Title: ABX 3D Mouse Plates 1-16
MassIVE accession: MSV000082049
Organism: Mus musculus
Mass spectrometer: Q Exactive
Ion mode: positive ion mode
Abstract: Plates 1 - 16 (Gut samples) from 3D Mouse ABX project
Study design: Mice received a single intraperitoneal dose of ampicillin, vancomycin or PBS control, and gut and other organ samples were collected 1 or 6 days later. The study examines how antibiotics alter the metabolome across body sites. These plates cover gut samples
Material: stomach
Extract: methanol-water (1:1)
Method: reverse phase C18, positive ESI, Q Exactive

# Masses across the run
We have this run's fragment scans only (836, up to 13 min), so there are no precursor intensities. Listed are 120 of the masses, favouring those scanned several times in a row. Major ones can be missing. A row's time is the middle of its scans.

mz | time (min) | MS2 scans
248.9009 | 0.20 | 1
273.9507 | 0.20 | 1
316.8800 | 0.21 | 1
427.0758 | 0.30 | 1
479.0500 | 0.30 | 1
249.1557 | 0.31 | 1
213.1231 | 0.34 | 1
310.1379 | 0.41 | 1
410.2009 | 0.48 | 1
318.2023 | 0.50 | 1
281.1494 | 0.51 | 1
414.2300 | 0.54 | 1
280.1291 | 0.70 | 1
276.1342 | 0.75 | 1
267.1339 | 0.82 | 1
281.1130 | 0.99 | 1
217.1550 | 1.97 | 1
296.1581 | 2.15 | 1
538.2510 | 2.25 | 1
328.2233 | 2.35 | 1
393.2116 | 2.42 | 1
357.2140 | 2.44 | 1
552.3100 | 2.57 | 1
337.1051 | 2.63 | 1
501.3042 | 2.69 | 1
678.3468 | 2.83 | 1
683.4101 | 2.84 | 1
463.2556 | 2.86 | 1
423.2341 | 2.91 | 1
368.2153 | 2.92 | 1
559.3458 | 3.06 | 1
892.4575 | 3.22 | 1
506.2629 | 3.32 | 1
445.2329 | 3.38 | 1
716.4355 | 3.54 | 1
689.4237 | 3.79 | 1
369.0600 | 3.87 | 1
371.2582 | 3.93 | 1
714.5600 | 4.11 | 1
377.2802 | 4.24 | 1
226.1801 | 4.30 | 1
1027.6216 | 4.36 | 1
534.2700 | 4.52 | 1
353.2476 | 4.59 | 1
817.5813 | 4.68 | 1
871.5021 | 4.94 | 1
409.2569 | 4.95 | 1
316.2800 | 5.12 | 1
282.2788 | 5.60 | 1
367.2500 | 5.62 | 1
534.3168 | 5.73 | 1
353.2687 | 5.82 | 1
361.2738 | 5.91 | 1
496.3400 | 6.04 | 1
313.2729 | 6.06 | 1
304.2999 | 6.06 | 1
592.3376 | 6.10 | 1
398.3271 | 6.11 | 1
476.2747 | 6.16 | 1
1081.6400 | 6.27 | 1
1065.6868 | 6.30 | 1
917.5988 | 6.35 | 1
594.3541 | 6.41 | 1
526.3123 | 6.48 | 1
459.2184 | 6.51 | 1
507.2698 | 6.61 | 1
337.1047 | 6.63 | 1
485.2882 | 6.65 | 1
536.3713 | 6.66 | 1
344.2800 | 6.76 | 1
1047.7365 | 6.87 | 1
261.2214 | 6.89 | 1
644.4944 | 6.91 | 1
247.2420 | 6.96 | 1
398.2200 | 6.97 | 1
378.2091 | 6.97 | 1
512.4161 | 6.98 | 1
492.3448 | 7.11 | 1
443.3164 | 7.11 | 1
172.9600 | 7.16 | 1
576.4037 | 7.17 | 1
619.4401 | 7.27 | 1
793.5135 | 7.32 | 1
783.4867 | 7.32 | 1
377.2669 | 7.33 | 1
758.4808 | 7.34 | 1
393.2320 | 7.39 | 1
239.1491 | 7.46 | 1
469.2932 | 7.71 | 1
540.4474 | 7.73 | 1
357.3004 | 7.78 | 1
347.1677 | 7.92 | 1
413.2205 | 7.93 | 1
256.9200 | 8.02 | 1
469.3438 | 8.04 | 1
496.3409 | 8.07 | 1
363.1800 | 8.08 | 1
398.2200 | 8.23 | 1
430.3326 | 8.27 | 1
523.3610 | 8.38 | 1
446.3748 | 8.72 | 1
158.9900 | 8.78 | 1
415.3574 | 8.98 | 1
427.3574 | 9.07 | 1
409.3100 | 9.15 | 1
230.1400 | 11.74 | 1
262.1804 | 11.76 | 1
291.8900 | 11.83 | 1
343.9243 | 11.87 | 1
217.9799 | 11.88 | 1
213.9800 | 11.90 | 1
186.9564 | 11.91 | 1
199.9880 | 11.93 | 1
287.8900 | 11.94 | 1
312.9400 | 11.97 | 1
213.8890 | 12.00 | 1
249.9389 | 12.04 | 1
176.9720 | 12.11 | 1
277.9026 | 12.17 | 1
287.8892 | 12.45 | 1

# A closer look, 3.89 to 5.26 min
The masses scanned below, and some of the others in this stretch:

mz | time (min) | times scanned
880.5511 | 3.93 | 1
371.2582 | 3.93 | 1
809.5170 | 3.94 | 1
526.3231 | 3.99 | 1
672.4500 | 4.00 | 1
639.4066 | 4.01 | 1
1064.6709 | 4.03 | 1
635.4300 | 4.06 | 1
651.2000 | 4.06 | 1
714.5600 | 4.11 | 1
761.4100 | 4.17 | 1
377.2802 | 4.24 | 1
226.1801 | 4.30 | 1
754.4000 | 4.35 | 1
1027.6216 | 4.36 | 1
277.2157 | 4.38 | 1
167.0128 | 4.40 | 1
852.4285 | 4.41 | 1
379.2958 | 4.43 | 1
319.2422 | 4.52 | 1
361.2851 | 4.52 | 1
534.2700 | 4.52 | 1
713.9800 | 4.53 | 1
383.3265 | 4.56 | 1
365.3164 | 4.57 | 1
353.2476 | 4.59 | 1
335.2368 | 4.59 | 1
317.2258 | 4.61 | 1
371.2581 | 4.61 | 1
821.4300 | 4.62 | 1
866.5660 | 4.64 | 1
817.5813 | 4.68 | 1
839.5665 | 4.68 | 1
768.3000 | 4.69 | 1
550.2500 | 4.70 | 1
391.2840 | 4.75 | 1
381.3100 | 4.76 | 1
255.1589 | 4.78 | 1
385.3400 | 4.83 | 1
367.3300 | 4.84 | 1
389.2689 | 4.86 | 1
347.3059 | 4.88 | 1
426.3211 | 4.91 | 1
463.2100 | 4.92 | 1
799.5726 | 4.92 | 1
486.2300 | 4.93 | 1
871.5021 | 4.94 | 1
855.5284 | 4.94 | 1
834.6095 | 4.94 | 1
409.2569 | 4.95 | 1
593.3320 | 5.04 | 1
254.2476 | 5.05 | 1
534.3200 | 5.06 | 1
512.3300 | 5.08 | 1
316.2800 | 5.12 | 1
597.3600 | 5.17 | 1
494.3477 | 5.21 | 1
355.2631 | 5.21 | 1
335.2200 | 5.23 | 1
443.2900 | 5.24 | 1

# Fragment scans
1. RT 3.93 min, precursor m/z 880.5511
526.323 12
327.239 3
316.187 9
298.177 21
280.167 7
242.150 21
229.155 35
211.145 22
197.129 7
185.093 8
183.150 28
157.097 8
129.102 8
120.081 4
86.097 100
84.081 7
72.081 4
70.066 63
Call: C42H74N9O11+; most likely C42H73N9O11 as [M+H]+. No structure assigned. (p = 0.94).
Fragment ions:
  70.066 C4H8N+
  72.081 C4H10N+
  84.081 C5H10N+
  86.097 C5H12N+
  129.102 C6H13N2O+
  157.097 C7H13N2O2+
  183.150 C10H19N2O+
  185.093 C8H13N2O3+
  197.129 C10H17N2O2+
  211.145 C11H19N2O2+
  229.155 C11H21N2O3+
  242.150 C11H20N3O3+
  280.167 C14H22N3O3+

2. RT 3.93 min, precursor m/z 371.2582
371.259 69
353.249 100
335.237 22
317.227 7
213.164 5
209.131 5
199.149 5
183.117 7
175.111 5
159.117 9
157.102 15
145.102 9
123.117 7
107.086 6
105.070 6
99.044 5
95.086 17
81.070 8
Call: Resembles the [M+H-H2O]+ spectrum of 12-Ketolithocholic acid (CC(CCC(=O)O)C1CCC2C3CCC4CC(O)CCC4(C)C3CC(=O)C12C, m/z 373.2737); the precursor differs by -H2. (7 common, 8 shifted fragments) That gives C24H35O3+. The link is tentative.
Fragment ions:
  81.070 C6H9+
  95.086 C7H11+
  105.070 C8H9+
  107.086 C8H11+
  145.102 C11H13+
  157.102 C12H13+
  159.117 C12H15+
  183.117 C14H15+
  199.149 C15H19+
  213.164 C16H21+
  317.227 C24H29+ loss of 3 H2O
  335.237 C24H31O+ loss of 2 H2O
  353.249 C24H33O2+ loss of H2O
  371.259 C24H35O3+ (precursor)

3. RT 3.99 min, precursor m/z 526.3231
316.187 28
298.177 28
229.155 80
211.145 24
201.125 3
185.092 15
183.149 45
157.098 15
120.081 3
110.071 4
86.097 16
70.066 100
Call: C25H44N5O7+; most likely C25H43N5O7 as [M+H]+. No structure assigned. (p = 0.99).
Fragment ions:
  70.066 C4H8N+
  86.097 C5H12N+
  157.098 C7H13N2O2+
  183.149 C10H19N2O+
  185.092 C8H13N2O3+
  211.145 C11H19N2O2+
  229.155 C11H21N2O3+
  298.177 C14H24N3O4+
  316.187 C14H26N3O5+

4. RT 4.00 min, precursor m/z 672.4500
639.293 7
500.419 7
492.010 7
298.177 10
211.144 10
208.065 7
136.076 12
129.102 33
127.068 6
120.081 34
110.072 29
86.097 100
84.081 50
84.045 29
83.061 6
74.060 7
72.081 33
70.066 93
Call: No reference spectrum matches. No formula scored well. Low-mass fragments fit 136.076 C8H10NO+, 129.102 C6H13N2O+, 120.081 C8H10N+, 110.072 C5H8N3+, 86.097 C5H12N+, 84.081 C5H10N+, 84.045 C4H6NO+, 83.061 C4H7N2+, 74.060 C3H8NO+, 72.081 C4H10N+, 70.066 C4H8N+.

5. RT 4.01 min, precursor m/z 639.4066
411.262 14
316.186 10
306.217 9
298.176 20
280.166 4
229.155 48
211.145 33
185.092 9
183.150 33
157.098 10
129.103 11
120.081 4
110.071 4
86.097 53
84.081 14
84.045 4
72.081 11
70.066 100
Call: C31H55N6O8+; most likely C31H54N6O8 as [M+H]+. No structure assigned. (p = 0.93). Class: Polypeptides.
Fragment ions:
  70.066 C4H8N+
  72.081 C4H10N+
  84.045 C4H6NO+
  84.081 C5H10N+
  86.097 C5H12N+
  110.071 C5H8N3+
  120.081 C8H10N+
  129.103 C6H13N2O+
  157.098 C7H13N2O2+
  183.150 C10H19N2O+
  185.092 C8H13N2O3+
  211.145 C11H19N2O2+
  229.155 C11H21N2O3+
  298.176 C14H24N3O4+

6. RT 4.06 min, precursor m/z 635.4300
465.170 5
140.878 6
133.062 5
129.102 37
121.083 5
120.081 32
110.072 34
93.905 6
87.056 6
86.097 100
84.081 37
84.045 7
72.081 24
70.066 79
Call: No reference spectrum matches. No formula scored well. Low-mass fragments fit 129.102 C6H13N2O+, 120.081 C8H10N+, 110.072 C5H8N3+, 87.056 C3H7N2O+, 86.097 C5H12N+, 84.081 C5H10N+, 84.045 C4H6NO+, 72.081 C4H10N+, 70.066 C4H8N+.

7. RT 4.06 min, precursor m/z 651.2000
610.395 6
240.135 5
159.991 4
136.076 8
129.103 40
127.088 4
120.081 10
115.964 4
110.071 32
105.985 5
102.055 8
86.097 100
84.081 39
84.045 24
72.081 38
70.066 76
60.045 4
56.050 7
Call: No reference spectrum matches. Formula candidates: C24H35N4O17+ 0.23. Low-mass fragments fit 136.076 C8H10NO+, 129.103 C6H13N2O+, 120.081 C8H10N+, 110.071 C5H8N3+, 102.055 C4H8NO2+, 86.097 C5H12N+, 84.081 C5H10N+, 84.045 C4H6NO+, 72.081 C4H10N+, 70.066 C4H8N+, 56.050 C3H6N+.

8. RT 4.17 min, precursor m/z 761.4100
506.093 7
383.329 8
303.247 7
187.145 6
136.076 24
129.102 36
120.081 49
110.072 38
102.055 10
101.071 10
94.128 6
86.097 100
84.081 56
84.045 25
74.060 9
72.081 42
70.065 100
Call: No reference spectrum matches. No formula scored well. Low-mass fragments fit 136.076 C8H10NO+, 120.081 C8H10N+, 110.072 C5H8N3+, 102.055 C4H8NO2+, 101.071 C4H9N2O+, 86.097 C5H12N+, 84.081 C5H10N+, 84.045 C4H6NO+, 74.060 C3H8NO+, 72.081 C4H10N+, 70.065 C4H8N+.

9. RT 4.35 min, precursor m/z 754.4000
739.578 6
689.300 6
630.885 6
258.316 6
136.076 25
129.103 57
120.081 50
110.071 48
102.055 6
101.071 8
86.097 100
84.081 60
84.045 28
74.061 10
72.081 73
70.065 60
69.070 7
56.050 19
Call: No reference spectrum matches. No formula scored well. Low-mass fragments fit 136.076 C8H10NO+, 129.103 C6H13N2O+, 120.081 C8H10N+, 110.071 C5H8N3+, 102.055 C4H8NO2+, 101.071 C4H9N2O+, 86.097 C5H12N+, 84.081 C5H10N+, 84.045 C4H6NO+, 74.061 C3H8NO+, 72.081 C4H10N+, 70.065 C4H8N+, 69.070 C5H9+, 56.050 C3H6N+.

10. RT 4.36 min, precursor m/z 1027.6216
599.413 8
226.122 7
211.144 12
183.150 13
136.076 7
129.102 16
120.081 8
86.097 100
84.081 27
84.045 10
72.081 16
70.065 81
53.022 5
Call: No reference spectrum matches. No formula scored well. Low-mass fragments fit 129.102 C6H13N2O+, 120.081 C8H10N+, 86.097 C5H12N+, 84.081 C5H10N+, 84.045 C4H6NO+, 72.081 C4H10N+, 70.065 C4H8N+.

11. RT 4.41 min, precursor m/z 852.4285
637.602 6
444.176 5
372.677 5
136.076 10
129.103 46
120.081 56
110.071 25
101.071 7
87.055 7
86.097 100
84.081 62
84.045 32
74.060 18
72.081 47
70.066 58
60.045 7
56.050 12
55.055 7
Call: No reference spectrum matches. No formula scored well. Low-mass fragments fit 136.076 C8H10NO+, 129.103 C6H13N2O+, 120.081 C8H10N+, 110.071 C5H8N3+, 101.071 C4H9N2O+, 87.055 C3H7N2O+, 86.097 C5H12N+, 84.081 C5H10N+, 84.045 C4H6NO+, 74.060 C3H8NO+, 72.081 C4H10N+, 70.066 C4H8N+, 60.045 C2H6NO+, 56.050 C3H6N+, 55.055 C4H7+.

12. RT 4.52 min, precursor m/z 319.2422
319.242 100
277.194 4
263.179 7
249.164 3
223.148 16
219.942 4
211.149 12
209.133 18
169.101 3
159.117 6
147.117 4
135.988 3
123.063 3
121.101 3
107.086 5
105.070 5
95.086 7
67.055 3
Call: Ion formula probably C24H31+. (p = 0.77).
Fragment ions:
  67.055 C5H7+
  95.086 C7H11+
  105.070 C8H9+
  107.086 C8H11+
  121.101 C9H13+
  147.117 C11H15+
  159.117 C12H15+
  169.101 C13H13+
  209.133 C16H17+
  211.149 C16H19+
  223.148 C17H19+ loss of C7H12
  249.164 C19H21+ loss of C5H10
  263.179 C20H23+ loss of C4H8
  319.242 C24H31+ (precursor)

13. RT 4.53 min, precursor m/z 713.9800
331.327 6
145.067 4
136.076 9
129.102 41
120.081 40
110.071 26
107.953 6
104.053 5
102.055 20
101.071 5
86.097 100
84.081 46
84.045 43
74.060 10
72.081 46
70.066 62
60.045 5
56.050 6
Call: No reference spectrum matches. No formula scored well. Low-mass fragments fit 136.076 C8H10NO+, 129.102 C6H13N2O+, 120.081 C8H10N+, 110.071 C5H8N3+, 102.055 C4H8NO2+, 86.097 C5H12N+, 84.081 C5H10N+, 84.045 C4H6NO+, 74.060 C3H8NO+, 72.081 C4H10N+, 70.066 C4H8N+, 60.045 C2H6NO+, 56.050 C3H6N+.

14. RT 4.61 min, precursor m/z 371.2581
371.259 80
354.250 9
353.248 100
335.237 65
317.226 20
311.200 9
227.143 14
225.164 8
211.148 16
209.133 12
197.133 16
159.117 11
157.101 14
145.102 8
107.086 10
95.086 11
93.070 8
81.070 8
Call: The ion is C24H35O3+. (p = 1.00).
Fragment ions:
  81.070 C6H9+
  93.070 C7H9+
  95.086 C7H11+
  107.086 C8H11+
  145.102 C11H13+
  157.101 C12H13+
  159.117 C12H15+
  197.133 C15H17+
  209.133 C16H17+
  211.148 C16H19+
  225.164 C17H21+
  227.143 C16H19O+
  311.200 C21H27O2+ loss of C3H8O
  317.226 C24H29+ loss of 3 H2O
  335.237 C24H31O+ loss of 2 H2O
  353.248 C24H33O2+ loss of H2O
  371.259 C24H35O3+ (precursor)

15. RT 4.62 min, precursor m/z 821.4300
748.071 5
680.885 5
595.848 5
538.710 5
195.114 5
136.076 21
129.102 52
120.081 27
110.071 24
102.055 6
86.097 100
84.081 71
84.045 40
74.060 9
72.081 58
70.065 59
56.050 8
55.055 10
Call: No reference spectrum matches. No formula scored well. Low-mass fragments fit 136.076 C8H10NO+, 129.102 C6H13N2O+, 120.081 C8H10N+, 110.071 C5H8N3+, 102.055 C4H8NO2+, 86.097 C5H12N+, 84.081 C5H10N+, 84.045 C4H6NO+, 74.060 C3H8NO+, 72.081 C4H10N+, 70.065 C4H8N+, 56.050 C3H6N+, 55.055 C4H7+.

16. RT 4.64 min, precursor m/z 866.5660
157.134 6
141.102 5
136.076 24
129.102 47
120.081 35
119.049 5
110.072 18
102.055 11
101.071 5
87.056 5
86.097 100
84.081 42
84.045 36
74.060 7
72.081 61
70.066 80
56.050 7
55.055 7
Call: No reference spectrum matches. No formula scored well. Low-mass fragments fit 157.134 C8H17N2O+, 141.102 C7H13N2O+, 136.076 C8H10NO+, 129.102 C6H13N2O+, 120.081 C8H10N+, 110.072 C5H8N3+, 102.055 C4H8NO2+, 101.071 C4H9N2O+, 87.056 C3H7N2O+, 86.097 C5H12N+, 84.081 C5H10N+, 84.045 C4H6NO+, 74.060 C3H8NO+, 72.081 C4H10N+, 70.066 C4H8N+, 56.050 C3H6N+, 55.055 C4H7+.

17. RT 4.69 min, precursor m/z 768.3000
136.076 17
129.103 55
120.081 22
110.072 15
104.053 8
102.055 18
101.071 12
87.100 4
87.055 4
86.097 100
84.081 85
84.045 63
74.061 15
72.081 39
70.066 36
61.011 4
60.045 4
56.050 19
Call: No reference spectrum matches. No formula scored well. Low-mass fragments fit 136.076 C8H10NO+, 129.103 C6H13N2O+, 120.081 C8H10N+, 110.072 C5H8N3+, 102.055 C4H8NO2+, 101.071 C4H9N2O+, 86.097 C5H12N+, 84.081 C5H10N+, 84.045 C4H6NO+, 74.061 C3H8NO+, 72.081 C4H10N+, 70.066 C4H8N+, 56.050 C3H6N+.

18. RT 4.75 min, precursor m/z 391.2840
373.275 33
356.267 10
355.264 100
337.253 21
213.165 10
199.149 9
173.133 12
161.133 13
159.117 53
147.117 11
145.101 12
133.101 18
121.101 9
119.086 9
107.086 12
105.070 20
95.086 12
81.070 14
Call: C24H39O4+; most likely C24H38O4 as [M+H]+. No structure assigned. (p = 0.81).
Fragment ions:
  81.070 C6H9+
  95.086 C7H11+
  105.070 C8H9+
  107.086 C8H11+
  119.086 C9H11+
  121.101 C9H13+
  133.101 C10H13+
  145.101 C11H13+
  147.117 C11H15+
  159.117 C12H15+
  161.133 C12H17+
  173.133 C13H17+
  199.149 C15H19+
  337.253 C24H33O+ loss of 3 H2O
  355.264 C24H35O2+ loss of 2 H2O
  373.275 C24H37O3+ loss of H2O
Possible structures for C24H38O4 [M+H]+ (probability):
  CC(CCC(=O)O)C1CCC2C3CC(=O)C4CC(O)CCC4(C)C3CCC12C 0.09
  3beta,7beta-Dihydroxychol-5-en-24-oic Acid, CC(CCC(=O)O)C1CCC2C3C(O)C=C4CC(O)CCC4(C)C3CCC12C 0.05
  none of these 0.86

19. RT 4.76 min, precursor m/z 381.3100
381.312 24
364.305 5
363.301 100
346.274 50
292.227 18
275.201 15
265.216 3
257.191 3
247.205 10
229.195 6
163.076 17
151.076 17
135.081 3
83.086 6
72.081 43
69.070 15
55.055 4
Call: C22H41N2O3+; most likely C22H40N2O3 as [M+H]+. No structure assigned. (p = 0.94).
Fragment ions:
  69.070 C5H9+
  72.081 C4H10N+
  83.086 C6H11+
  151.076 C9H11O2+
  163.076 C10H11O2+
  247.205 C17H27O+
  292.227 C18H30NO2+ loss of C4H11NO
  346.274 C22H36NO2+ loss of H2O + NH3
  363.301 C22H39N2O2+ loss of H2O
  381.312 C22H41N2O3+ (precursor)

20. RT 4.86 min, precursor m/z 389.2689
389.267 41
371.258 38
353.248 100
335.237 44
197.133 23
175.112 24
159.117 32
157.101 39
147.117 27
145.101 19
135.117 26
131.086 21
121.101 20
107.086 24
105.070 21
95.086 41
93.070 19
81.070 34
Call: The ion is C24H37O4+. (p = 1.00).
Fragment ions:
  81.070 C6H9+
  93.070 C7H9+
  95.086 C7H11+
  105.070 C8H9+
  107.086 C8H11+
  121.101 C9H13+
  131.086 C10H11+
  135.117 C10H15+
  145.101 C11H13+
  147.117 C11H15+
  157.101 C12H13+
  159.117 C12H15+
  175.112 C12H15O+
  197.133 C15H17+
  335.237 C24H31O+ loss of 3 H2O
  353.248 C24H33O2+ loss of 2 H2O
  371.258 C24H35O3+ loss of H2O
  389.267 C24H37O4+ (precursor)

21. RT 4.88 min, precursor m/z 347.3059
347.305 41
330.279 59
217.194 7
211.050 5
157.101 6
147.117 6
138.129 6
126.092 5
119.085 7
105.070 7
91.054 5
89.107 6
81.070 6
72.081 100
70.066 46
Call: The ion is C22H39N2O+. (p = 1.00).
Fragment ions:
  70.066 C4H8N+
  72.081 C4H10N+
  81.070 C6H9+
  89.107 C4H13N2+
  91.054 C7H7+
  105.070 C8H9+
  119.085 C9H11+
  126.092 C7H12NO+
  138.129 C9H16N+
  147.117 C11H15+
  157.101 C12H13+
  330.279 C22H36NO+ loss of NH3
  347.305 C22H39N2O+ (precursor)

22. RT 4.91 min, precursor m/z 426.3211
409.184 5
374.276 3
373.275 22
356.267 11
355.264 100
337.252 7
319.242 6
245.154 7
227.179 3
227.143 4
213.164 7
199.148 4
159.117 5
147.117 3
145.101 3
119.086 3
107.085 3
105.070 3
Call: Neutral formula C24H40O5 ([M+NH4]+); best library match cholic acid, SMILES CC(CCC(=O)O)C1CCC2C3C(O)CC4CC(O)CCC4(C)C3CC(O)C12C.
Fragment ions:
  105.070 C8H9+
  107.085 C8H11+
  119.086 C9H11+
  145.101 C11H13+
  147.117 C11H15+
  159.117 C12H15+
  199.148 C15H19+
  213.164 C16H21+
  227.143 C16H19O+
  227.179 C17H23+
  337.252 C24H33O+
  355.264 C24H35O2+
  373.275 C24H37O3+ loss of 2 H2O + NH3

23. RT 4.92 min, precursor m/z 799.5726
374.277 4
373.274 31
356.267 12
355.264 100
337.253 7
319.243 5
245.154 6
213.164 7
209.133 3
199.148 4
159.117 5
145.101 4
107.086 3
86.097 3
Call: The ion is C48H79O9+. Another ion of the same compound would help confirm this. (p = 0.95).
Fragment ions:
  159.117 C12H15+
  199.148 C15H19+
  213.164 C16H21+
  245.154 C16H21O2+
  319.243 C24H31+
  337.253 C24H33O+
  355.264 C24H35O2+
  373.274 C24H37O3+

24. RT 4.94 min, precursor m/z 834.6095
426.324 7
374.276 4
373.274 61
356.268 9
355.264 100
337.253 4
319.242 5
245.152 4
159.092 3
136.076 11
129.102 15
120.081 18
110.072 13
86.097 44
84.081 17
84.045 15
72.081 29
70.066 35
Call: Comes out with scan 22, and the two masses fit one molecule, C24H40O5, as [M+NH4]+ there and [2M+NH4]+ here. That would make the ion C48H84NO10+.
Fragment ions:
  70.066 C4H8N+
  72.081 C4H10N+
  84.045 C4H6NO+
  84.081 C5H10N+
  86.097 C5H12N+
  120.081 C8H10N+
  136.076 C8H10NO+
  319.242 C24H31+
  337.253 C24H33O+
  355.264 C24H35O2+
  373.274 C24H37O3+

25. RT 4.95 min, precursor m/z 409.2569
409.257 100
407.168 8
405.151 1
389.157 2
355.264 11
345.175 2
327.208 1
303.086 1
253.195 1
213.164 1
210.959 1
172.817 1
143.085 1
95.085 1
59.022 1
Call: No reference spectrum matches. No formula scored well. Low-mass fragments fit 143.085 C11H11+, 95.085 C7H11+.

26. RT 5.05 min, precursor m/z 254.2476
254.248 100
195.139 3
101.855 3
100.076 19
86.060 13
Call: The ion is C16H32NO+. (p = 0.99).
Fragment ions:
  86.060 C4H8NO+
  100.076 C5H10NO+
  254.248 C16H32NO+ (precursor)

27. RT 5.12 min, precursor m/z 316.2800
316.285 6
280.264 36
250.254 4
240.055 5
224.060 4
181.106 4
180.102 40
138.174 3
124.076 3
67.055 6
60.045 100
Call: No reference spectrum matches. No formula scored well. Low-mass fragments fit 67.055 C5H7+, 60.045 C2H6NO+.

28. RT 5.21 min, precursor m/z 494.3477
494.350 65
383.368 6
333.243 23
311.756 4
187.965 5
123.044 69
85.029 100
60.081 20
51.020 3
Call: CAR 21:4;O2, C28H47NO6, [M+H]+; acylcarnitine by its class-specific fragments.
Fragment ions:
  60.081 C3H10N+
  85.029 C4H5O2+
  123.044 C7H7O2+
  333.243 C21H33O3+
  494.350 C28H48NO6+ (precursor)

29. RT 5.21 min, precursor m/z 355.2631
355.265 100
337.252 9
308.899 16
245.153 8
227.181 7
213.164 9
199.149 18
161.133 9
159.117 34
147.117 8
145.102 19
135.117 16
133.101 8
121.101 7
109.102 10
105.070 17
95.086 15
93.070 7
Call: The ion is C24H35O2+. (p = 1.00).
Fragment ions:
  93.070 C7H9+
  95.086 C7H11+
  105.070 C8H9+
  109.102 C8H13+
  121.101 C9H13+
  133.101 C10H13+
  135.117 C10H15+
  145.102 C11H13+
  147.117 C11H15+
  159.117 C12H15+
  161.133 C12H17+
  199.149 C15H19+
  213.164 C16H21+
  245.153 C16H21O2+
  337.252 C24H33O+ loss of H2O
  355.265 C24H35O2+ (precursor)

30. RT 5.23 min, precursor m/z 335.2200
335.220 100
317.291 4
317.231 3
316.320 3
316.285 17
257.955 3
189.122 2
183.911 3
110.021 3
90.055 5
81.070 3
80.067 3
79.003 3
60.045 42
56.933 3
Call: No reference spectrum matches. No formula scored well. Low-mass fragments fit 90.055 C3H8NO2+, 81.070 C6H9+, 60.045 C2H6NO+.

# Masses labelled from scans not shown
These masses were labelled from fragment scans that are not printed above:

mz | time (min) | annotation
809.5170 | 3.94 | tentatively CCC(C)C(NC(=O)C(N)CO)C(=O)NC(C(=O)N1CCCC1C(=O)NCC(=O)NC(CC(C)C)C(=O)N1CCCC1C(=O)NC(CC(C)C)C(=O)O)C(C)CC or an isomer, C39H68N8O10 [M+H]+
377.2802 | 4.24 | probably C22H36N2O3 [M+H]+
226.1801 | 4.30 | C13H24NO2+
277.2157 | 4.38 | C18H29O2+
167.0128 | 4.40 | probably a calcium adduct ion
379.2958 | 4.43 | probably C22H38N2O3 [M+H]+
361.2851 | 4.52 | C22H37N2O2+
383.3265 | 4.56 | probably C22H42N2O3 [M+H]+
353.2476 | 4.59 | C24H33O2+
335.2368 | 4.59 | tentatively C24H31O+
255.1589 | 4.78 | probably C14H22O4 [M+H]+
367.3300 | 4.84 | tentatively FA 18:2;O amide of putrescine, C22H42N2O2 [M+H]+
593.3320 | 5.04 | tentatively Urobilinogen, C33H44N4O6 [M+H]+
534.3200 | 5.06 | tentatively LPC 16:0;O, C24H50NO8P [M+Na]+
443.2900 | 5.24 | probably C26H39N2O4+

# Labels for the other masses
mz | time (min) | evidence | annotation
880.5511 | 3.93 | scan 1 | probably C42H73N9O11 [M+H]+
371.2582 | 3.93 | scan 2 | C24H35O3+
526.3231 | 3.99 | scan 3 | probably C25H43N5O7 [M+H]+
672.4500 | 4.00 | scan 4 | unlabelled
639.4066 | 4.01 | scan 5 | probably C31H54N6O8 [M+H]+
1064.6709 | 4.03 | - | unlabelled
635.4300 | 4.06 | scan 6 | unlabelled
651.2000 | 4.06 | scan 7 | unlabelled
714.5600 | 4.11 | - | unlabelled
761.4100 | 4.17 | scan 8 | unlabelled
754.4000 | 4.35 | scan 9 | unlabelled
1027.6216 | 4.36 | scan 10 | unlabelled
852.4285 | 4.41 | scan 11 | unlabelled
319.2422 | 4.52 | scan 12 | tentatively C24H31+
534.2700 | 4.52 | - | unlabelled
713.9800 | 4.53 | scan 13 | unlabelled
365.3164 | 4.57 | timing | probably [M+H-H2O]+ of the molecule that gives 383.3265 (C22H42N2O3)
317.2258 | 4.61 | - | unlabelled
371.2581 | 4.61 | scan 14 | C24H35O3+
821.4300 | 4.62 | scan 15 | unlabelled
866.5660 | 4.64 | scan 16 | unlabelled
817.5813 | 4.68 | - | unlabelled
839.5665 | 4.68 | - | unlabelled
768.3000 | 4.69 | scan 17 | unlabelled
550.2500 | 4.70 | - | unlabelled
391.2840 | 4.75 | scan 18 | probably C24H38O4 [M+H]+
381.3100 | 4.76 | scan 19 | probably C22H40N2O3 [M+H]+
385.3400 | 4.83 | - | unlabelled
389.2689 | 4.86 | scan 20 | C24H37O4+
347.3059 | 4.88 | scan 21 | C22H39N2O+
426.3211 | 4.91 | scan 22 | putatively cholic acid, C24H40O5 [M+NH4]+
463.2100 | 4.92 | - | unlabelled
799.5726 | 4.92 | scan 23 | probably C48H79O9+
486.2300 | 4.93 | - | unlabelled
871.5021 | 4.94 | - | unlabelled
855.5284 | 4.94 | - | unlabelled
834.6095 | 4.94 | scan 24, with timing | probably [2M+NH4]+ of the molecule that gives 426.3211 (putatively cholic acid)
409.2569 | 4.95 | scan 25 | unlabelled
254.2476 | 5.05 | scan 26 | C16H32NO+
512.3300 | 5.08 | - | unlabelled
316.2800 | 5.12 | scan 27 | unlabelled
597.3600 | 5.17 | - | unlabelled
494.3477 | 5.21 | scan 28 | CAR 21:4;O2, C28H47NO6 [M+H]+
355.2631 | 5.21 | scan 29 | C24H35O2+
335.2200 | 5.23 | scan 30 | unlabelled

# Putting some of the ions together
- At 4.56 min, 2 masses probably come from one molecule, C22H42N2O3: 383.3265 [M+H]+ and 365.3164 [M+H-H2O]+.
- At 4.91 min, 2 masses probably come from one molecule, putatively cholic acid (C24H40O5): 426.3211 [M+NH4]+ and 834.6095 [2M+NH4]+.